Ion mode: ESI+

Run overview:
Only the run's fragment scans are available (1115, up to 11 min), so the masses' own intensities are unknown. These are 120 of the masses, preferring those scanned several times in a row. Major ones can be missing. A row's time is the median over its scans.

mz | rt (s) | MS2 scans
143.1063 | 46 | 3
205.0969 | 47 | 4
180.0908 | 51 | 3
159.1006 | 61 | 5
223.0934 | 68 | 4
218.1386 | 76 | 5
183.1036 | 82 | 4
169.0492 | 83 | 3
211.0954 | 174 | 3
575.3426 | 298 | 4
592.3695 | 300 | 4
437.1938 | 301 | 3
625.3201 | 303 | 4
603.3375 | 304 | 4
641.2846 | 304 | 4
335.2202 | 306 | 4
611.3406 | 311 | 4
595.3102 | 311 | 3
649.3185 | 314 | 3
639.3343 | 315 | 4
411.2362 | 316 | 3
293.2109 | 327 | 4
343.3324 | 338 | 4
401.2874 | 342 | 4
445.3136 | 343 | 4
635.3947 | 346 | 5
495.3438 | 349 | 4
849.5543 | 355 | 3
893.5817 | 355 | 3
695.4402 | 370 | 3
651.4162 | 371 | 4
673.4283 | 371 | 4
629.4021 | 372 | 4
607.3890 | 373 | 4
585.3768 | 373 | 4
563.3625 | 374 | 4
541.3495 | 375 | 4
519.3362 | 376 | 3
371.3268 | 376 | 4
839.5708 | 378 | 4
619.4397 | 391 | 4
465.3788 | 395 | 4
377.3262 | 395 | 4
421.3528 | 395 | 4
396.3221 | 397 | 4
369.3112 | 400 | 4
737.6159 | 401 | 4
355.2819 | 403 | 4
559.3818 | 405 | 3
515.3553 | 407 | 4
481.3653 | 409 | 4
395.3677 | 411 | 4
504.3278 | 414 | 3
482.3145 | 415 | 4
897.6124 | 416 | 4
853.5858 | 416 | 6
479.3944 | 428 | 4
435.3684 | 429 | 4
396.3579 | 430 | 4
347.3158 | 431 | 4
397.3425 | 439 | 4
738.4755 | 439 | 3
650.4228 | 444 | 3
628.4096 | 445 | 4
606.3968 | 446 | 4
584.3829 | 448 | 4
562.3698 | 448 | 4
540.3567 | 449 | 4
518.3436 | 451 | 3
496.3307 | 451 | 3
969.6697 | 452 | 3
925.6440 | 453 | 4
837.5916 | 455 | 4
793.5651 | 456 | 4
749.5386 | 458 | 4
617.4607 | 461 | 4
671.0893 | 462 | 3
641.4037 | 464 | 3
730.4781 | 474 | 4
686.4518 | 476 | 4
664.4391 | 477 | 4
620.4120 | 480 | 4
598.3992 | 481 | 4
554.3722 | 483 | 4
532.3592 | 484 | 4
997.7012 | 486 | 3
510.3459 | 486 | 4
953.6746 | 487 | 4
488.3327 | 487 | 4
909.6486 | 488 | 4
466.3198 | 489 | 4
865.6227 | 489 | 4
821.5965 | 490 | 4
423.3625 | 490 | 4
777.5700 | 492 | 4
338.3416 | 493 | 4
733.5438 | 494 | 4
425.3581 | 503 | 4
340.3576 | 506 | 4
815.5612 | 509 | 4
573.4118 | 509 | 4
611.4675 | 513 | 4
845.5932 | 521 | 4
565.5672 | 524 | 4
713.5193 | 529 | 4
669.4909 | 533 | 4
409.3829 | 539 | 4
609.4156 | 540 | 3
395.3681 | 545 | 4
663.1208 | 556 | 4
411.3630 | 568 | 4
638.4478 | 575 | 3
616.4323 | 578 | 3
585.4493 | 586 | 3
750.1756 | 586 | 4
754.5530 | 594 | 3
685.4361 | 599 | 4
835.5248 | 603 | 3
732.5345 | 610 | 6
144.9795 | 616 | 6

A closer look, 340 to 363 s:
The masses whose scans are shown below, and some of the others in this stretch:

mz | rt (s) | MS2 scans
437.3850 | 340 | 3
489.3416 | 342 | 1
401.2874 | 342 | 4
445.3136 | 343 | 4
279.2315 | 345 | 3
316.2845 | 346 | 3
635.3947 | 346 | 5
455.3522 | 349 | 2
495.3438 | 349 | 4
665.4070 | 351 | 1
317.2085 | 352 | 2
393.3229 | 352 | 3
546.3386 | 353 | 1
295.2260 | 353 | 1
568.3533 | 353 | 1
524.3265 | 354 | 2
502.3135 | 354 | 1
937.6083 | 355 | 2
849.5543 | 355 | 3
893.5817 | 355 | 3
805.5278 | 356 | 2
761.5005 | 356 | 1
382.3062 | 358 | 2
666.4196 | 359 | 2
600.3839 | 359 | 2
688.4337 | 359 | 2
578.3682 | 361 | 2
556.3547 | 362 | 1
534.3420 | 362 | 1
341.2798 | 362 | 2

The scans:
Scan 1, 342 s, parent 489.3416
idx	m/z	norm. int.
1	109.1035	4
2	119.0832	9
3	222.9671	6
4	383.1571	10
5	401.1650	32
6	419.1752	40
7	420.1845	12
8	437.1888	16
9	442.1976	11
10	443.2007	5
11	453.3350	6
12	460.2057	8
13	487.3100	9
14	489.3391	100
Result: No confident formula. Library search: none.

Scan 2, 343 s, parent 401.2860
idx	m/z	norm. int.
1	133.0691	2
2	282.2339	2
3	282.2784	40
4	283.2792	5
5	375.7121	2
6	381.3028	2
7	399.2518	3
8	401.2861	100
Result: Ion formula probably C20H42NaO6+. This ion alone may not settle the call.

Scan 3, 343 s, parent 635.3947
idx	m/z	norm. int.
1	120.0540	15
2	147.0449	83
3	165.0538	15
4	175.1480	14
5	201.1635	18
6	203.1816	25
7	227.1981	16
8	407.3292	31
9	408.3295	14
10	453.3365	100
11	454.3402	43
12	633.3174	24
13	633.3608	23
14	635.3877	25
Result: Likely formula C39H54O7 ([M+H]+, ion C39H55O7+).

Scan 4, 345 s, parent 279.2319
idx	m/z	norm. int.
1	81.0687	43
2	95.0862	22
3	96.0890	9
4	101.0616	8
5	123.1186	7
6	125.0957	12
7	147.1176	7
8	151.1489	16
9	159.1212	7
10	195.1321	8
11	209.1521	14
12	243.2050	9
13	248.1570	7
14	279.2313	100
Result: Ion formula C18H31O2+; adduct and structure open.

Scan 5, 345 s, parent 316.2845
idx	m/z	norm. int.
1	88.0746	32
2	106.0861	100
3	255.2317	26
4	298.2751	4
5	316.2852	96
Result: Likely formula C18H37NO3 ([M+H]+, ion C18H38NO3+). This scan alone may not settle the call. (p = 0.78).
Fragment ions: 88.0746: C4H10NO+ | 106.0861: C4H12NO2+ | 255.2317: C16H31O2+ loss of C2H7NO | 316.2852: precursor
Chance of each structure for C18H37NO3 [M+H]+: N,N-bis(2-hydroxyethyl)tetradecanamide, CCCCCCCCCCCCCC(=O)N(CCO)CCO, p=0.13 | something else, p=0.87

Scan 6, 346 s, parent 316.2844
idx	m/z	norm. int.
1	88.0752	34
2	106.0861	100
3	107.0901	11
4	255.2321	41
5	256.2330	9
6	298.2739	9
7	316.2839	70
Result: [M+H]+ of C18H37NO3; probably N,N-bis(2-hydroxyethyl)tetradecanamide, CCCCCCCCCCCCCC(=O)N(CCO)CCO or a near isomer. (p = 0.71).
Fragment ions: 88.0752: C4H10NO+ | 106.0861: C4H12NO2+ | 255.2321: C16H31O2+ loss of C2H7NO | 298.2739: C18H36NO2+ loss of H2O | 316.2839: precursor

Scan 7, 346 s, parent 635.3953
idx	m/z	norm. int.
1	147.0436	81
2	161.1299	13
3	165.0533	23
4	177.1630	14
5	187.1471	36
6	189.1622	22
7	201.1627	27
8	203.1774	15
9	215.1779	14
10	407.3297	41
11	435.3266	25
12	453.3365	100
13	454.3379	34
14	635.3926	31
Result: Likely formula C39H54O7 ([M+H]+, ion C39H55O7+). (p = 0.96).
Fragment ions: 147.0436: C9H7O2+ | 177.1630: C13H21+ | 187.1471: C14H19+ | 201.1627: C15H21+ | 407.3297: C29H43O+ | 435.3266: C30H43O2+ | 453.3365: C30H45O3+ | 635.3926: precursor
Chance of each structure for C39H54O7 [M+H]+: 3-O-Coumaroylarjunolic acid, CC1(C)CCC2(C(=O)O)CCC3(C)C(=CCC4C5(C)CC(O)C(OC(=O)C=Cc6ccc(O)cc6)C(C)(CO)C5CCC43C)C2C1, p=0.07 | 3-O-trans-p-coumaroyltormentic acid, CC1CCC2(C(=O)O)CCC3(C)C(=CCC4C5(C)CC(O)C(OC(=O)C=Cc6ccc(O)cc6)C(C)(C)C5CCC43C)C2C1(C)O, p=0.05 | 3-O-Coumaroylasiatic acid, CC1CCC2(C(=O)O)CCC3(C)C(=CCC4C5(C)CC(O)C(OC(=O)C=Cc6ccc(O)cc6)C(C)(CO)C5CCC43C)C2C1C, p=0.04 | CC1(C)CCC2(C(=O)O)CCC3(C)C(=CCC4C5(C)CC(O)C(O)C(C)(COC(=O)C=Cc6ccc(O)cc6)C5CCC43C)C2C1, p=0.04 | something else, p=0.80

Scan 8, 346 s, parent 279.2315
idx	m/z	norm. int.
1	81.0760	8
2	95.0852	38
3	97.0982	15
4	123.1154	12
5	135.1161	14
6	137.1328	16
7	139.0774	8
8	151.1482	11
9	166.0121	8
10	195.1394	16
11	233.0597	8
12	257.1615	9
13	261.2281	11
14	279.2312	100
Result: Ion formula C18H31O2+; adduct and structure open.

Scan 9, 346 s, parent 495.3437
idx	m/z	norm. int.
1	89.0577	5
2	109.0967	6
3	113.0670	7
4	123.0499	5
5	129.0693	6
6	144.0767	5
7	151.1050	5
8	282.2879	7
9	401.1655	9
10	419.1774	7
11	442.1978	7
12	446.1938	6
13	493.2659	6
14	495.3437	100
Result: Ion formula probably C30H48NaO4+.

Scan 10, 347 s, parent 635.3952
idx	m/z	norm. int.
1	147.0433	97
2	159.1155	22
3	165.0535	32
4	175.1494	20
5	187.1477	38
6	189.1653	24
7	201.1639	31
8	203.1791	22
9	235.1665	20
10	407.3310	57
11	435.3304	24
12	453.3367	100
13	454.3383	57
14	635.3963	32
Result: Likely formula C39H54O7 ([M+H]+, ion C39H55O7+). This scan alone may not settle the call. (p = 0.91).
Fragment ions: 147.0433: C9H7O2+ | 165.0535: C9H9O3+ | 187.1477: C14H19+ | 201.1639: C15H21+ | 203.1791: C15H23+ | 407.3310: C29H43O+ | 435.3304: C23H47O7+ | 453.3367: C30H45O3+ | 635.3963: precursor
Chance of each structure for C39H54O7 [M+H]+: 3-O-Coumaroylarjunolic acid, CC1(C)CCC2(C(=O)O)CCC3(C)C(=CCC4C5(C)CC(O)C(OC(=O)C=Cc6ccc(O)cc6)C(C)(CO)C5CCC43C)C2C1, p=0.06 | 3-O-trans-p-coumaroyltormentic acid, CC1CCC2(C(=O)O)CCC3(C)C(=CCC4C5(C)CC(O)C(OC(=O)C=Cc6ccc(O)cc6)C(C)(C)C5CCC43C)C2C1(C)O, p=0.05 | 3-O-Coumaroylasiatic acid, CC1CCC2(C(=O)O)CCC3(C)C(=CCC4C5(C)CC(O)C(OC(=O)C=Cc6ccc(O)cc6)C(C)(CO)C5CCC43C)C2C1C, p=0.03 | CC1(C)CCC2(C(=O)O)CCC3(C)C(=CCC4C5(C)CC(O)C(O)C(C)(COC(=O)C=Cc6ccc(O)cc6)C5CCC43C)C2C1, p=0.03 | something else, p=0.83

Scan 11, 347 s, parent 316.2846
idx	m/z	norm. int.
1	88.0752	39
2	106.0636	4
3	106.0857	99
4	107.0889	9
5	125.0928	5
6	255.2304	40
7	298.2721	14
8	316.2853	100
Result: Likely formula C18H37NO3 ([M+H]+, ion C18H38NO3+). This scan alone may not settle the call. (p = 0.86).
Fragment ions: 88.0752: C4H10NO+ | 106.0857: C4H12NO2+ | 255.2304: C16H31O2+ loss of C2H7NO | 316.2853: precursor
Chance of each structure for C18H37NO3 [M+H]+: N,N-bis(2-hydroxyethyl)tetradecanamide, CCCCCCCCCCCCCC(=O)N(CCO)CCO, p=0.38 | something else, p=0.62

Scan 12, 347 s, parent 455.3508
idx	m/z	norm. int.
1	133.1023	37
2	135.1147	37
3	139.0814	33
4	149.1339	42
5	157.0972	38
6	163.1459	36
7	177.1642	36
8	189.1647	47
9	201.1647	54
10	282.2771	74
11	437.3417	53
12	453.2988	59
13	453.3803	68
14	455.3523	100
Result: Ion formula C30H47O3+; adduct and structure open.

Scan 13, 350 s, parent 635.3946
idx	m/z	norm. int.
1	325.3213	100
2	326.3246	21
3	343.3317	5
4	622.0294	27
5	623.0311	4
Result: Ion formula C39H55O7+; adduct and structure open. This scan alone may not settle the call. Some main peaks are unassigned, so the spectrum may be mixed.

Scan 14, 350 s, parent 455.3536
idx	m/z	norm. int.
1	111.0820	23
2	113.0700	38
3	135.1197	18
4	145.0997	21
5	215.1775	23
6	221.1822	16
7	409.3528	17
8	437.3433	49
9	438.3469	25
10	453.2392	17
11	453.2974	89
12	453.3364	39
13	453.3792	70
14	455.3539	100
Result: Ion formula C30H47O3+; adduct and structure open. This scan alone may not settle the call.

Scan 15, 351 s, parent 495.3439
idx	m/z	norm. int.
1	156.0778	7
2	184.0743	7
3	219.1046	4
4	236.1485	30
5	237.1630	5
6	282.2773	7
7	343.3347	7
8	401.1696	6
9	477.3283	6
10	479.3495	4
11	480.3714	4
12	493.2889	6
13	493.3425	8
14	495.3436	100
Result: No confident formula. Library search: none.

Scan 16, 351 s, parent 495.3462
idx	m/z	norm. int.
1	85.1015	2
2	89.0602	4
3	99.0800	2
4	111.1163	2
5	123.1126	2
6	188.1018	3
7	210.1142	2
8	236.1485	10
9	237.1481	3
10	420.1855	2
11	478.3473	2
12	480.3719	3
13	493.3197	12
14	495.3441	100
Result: Fragments with one fitting formula: 111.1163 C8H15+, 89.0602 C4H9O2+, 85.1015 C6H13+. No confident formula. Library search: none.

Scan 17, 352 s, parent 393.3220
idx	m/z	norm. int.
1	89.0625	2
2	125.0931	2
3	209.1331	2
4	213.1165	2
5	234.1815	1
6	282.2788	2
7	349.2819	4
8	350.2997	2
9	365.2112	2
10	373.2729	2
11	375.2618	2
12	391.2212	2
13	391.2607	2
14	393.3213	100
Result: Ion formula probably C21H45O6+. This spectrum alone may not be enough to confirm it.

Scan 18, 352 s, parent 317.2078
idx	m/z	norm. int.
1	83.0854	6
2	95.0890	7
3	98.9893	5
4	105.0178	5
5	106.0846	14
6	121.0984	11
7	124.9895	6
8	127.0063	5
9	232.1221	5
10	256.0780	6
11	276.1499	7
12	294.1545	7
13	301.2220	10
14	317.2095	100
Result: Ion formula probably C18H30NaO3+. This scan alone may not settle the call.

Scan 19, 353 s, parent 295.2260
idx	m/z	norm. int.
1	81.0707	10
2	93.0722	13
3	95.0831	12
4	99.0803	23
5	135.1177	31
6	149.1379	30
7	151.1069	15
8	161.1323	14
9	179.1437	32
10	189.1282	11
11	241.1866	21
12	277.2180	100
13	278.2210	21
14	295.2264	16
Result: Ion formula C18H31O3+; adduct and structure open.

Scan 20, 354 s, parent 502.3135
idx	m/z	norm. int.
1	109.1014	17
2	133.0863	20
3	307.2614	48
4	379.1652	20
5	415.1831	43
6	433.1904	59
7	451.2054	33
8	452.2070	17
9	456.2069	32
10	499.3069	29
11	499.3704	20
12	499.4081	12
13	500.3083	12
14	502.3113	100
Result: Ion formula probably C27H45NNaO6+. This scan alone may not settle the call. Some main peaks are unassigned, so the spectrum may be mixed.

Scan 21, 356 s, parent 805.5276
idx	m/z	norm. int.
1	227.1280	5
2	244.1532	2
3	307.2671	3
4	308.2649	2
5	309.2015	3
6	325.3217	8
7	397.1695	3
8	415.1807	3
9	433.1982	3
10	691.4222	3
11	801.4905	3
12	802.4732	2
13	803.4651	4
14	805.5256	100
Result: No confident formula. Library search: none.

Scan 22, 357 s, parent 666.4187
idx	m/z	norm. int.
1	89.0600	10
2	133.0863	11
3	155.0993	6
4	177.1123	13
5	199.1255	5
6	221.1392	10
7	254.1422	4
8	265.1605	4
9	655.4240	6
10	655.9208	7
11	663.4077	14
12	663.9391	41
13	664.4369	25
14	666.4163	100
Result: Fragments with one fitting formula: 133.0863 C6H13O3+, 89.0600 C4H9O2+. No confident formula. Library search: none.

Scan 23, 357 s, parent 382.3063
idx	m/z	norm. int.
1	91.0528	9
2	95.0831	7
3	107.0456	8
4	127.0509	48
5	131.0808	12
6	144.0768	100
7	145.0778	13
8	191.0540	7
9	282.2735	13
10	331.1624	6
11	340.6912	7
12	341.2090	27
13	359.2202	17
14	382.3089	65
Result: Fragments with one fitting formula: 131.0808 C5H11N2O2+. No confident formula. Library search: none.

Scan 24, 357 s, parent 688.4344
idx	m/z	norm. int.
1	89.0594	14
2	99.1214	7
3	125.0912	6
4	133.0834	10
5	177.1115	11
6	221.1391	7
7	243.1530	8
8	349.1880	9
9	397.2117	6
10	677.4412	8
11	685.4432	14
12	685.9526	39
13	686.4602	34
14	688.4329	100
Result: Fragments with one fitting formula: 89.0594 C4H9O2+. No confident formula. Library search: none.

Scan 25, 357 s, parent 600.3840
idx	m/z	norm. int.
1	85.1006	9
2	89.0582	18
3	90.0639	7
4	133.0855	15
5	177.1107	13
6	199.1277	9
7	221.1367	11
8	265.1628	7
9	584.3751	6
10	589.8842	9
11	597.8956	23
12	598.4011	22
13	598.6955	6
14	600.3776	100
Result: Fragments with one fitting formula: 133.0855 C6H13O3+, 85.1006 C6H13+. No confident formula. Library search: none.

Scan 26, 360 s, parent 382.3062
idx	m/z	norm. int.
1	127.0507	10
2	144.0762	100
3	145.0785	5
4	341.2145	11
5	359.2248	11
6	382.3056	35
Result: Ion formula probably C21H40N3O3+. This scan alone may not settle the call. (p = 0.79).
Fragment ions: 127.0507: C5H7N2O2+ | 144.0762: C5H10N3O2+ | 382.3056: precursor

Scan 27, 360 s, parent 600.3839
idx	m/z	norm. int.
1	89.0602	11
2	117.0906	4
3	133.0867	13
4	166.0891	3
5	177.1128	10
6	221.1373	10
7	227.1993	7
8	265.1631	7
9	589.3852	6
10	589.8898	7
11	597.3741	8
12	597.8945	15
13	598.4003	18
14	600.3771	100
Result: Fragments with one fitting formula: 89.0602 C4H9O2+. No confident formula. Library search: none.

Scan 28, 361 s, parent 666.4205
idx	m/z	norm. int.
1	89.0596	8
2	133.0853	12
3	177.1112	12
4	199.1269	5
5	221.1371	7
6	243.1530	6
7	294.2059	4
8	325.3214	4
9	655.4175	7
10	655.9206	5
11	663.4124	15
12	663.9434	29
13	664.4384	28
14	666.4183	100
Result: Fragments with one fitting formula: 89.0596 C4H9O2+. No confident formula. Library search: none.

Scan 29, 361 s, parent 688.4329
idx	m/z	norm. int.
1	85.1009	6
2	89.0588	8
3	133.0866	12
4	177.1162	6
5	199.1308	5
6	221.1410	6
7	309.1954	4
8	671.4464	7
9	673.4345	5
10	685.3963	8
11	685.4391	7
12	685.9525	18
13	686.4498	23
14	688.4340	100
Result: Fragments with one fitting formula: 89.0588 C4H9O2+, 85.1009 C6H13+. No confident formula. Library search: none.

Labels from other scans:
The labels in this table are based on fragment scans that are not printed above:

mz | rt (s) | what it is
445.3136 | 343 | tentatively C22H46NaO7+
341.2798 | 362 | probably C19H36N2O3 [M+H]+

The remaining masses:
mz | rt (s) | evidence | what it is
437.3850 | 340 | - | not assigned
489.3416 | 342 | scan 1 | not assigned
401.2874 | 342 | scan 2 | tentatively C20H42NaO6+
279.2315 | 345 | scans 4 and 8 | probably C18H31O2+
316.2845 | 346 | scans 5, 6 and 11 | likely N,N-bis(2-hydroxyethyl)tetradecanamide or an isomer, C18H37NO3 [M+H]+, usually a lab contaminant
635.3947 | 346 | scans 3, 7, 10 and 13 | probably C39H54O7 [M+H]+
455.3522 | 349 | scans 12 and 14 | probably C30H47O3+
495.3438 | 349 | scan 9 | tentatively C30H48NaO4+
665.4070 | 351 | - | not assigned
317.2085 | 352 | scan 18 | tentatively C18H30NaO3+
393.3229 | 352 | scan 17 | tentatively C21H45O6+
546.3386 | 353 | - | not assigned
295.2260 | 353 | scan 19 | probably C18H31O3+
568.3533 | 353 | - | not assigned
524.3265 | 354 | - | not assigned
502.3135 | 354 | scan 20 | tentatively C27H45NNaO6+ (the spectrum may be mixed)
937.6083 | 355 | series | probably an ethoxylated polymer, in a series 44.026 Da apart in neutral mass
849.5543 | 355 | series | probably an ethoxylated polymer, in a series 44.026 Da apart in neutral mass
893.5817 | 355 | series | probably an ethoxylated polymer, in a series 44.026 Da apart in neutral mass
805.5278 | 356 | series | probably an ethoxylated polymer, in a series 44.026 Da apart in neutral mass
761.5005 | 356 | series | probably an ethoxylated polymer, in a series 44.026 Da apart in neutral mass
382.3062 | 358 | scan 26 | tentatively C21H40N3O3+
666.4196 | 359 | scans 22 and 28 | not assigned
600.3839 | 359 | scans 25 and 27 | not assigned
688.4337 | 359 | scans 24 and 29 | not assigned
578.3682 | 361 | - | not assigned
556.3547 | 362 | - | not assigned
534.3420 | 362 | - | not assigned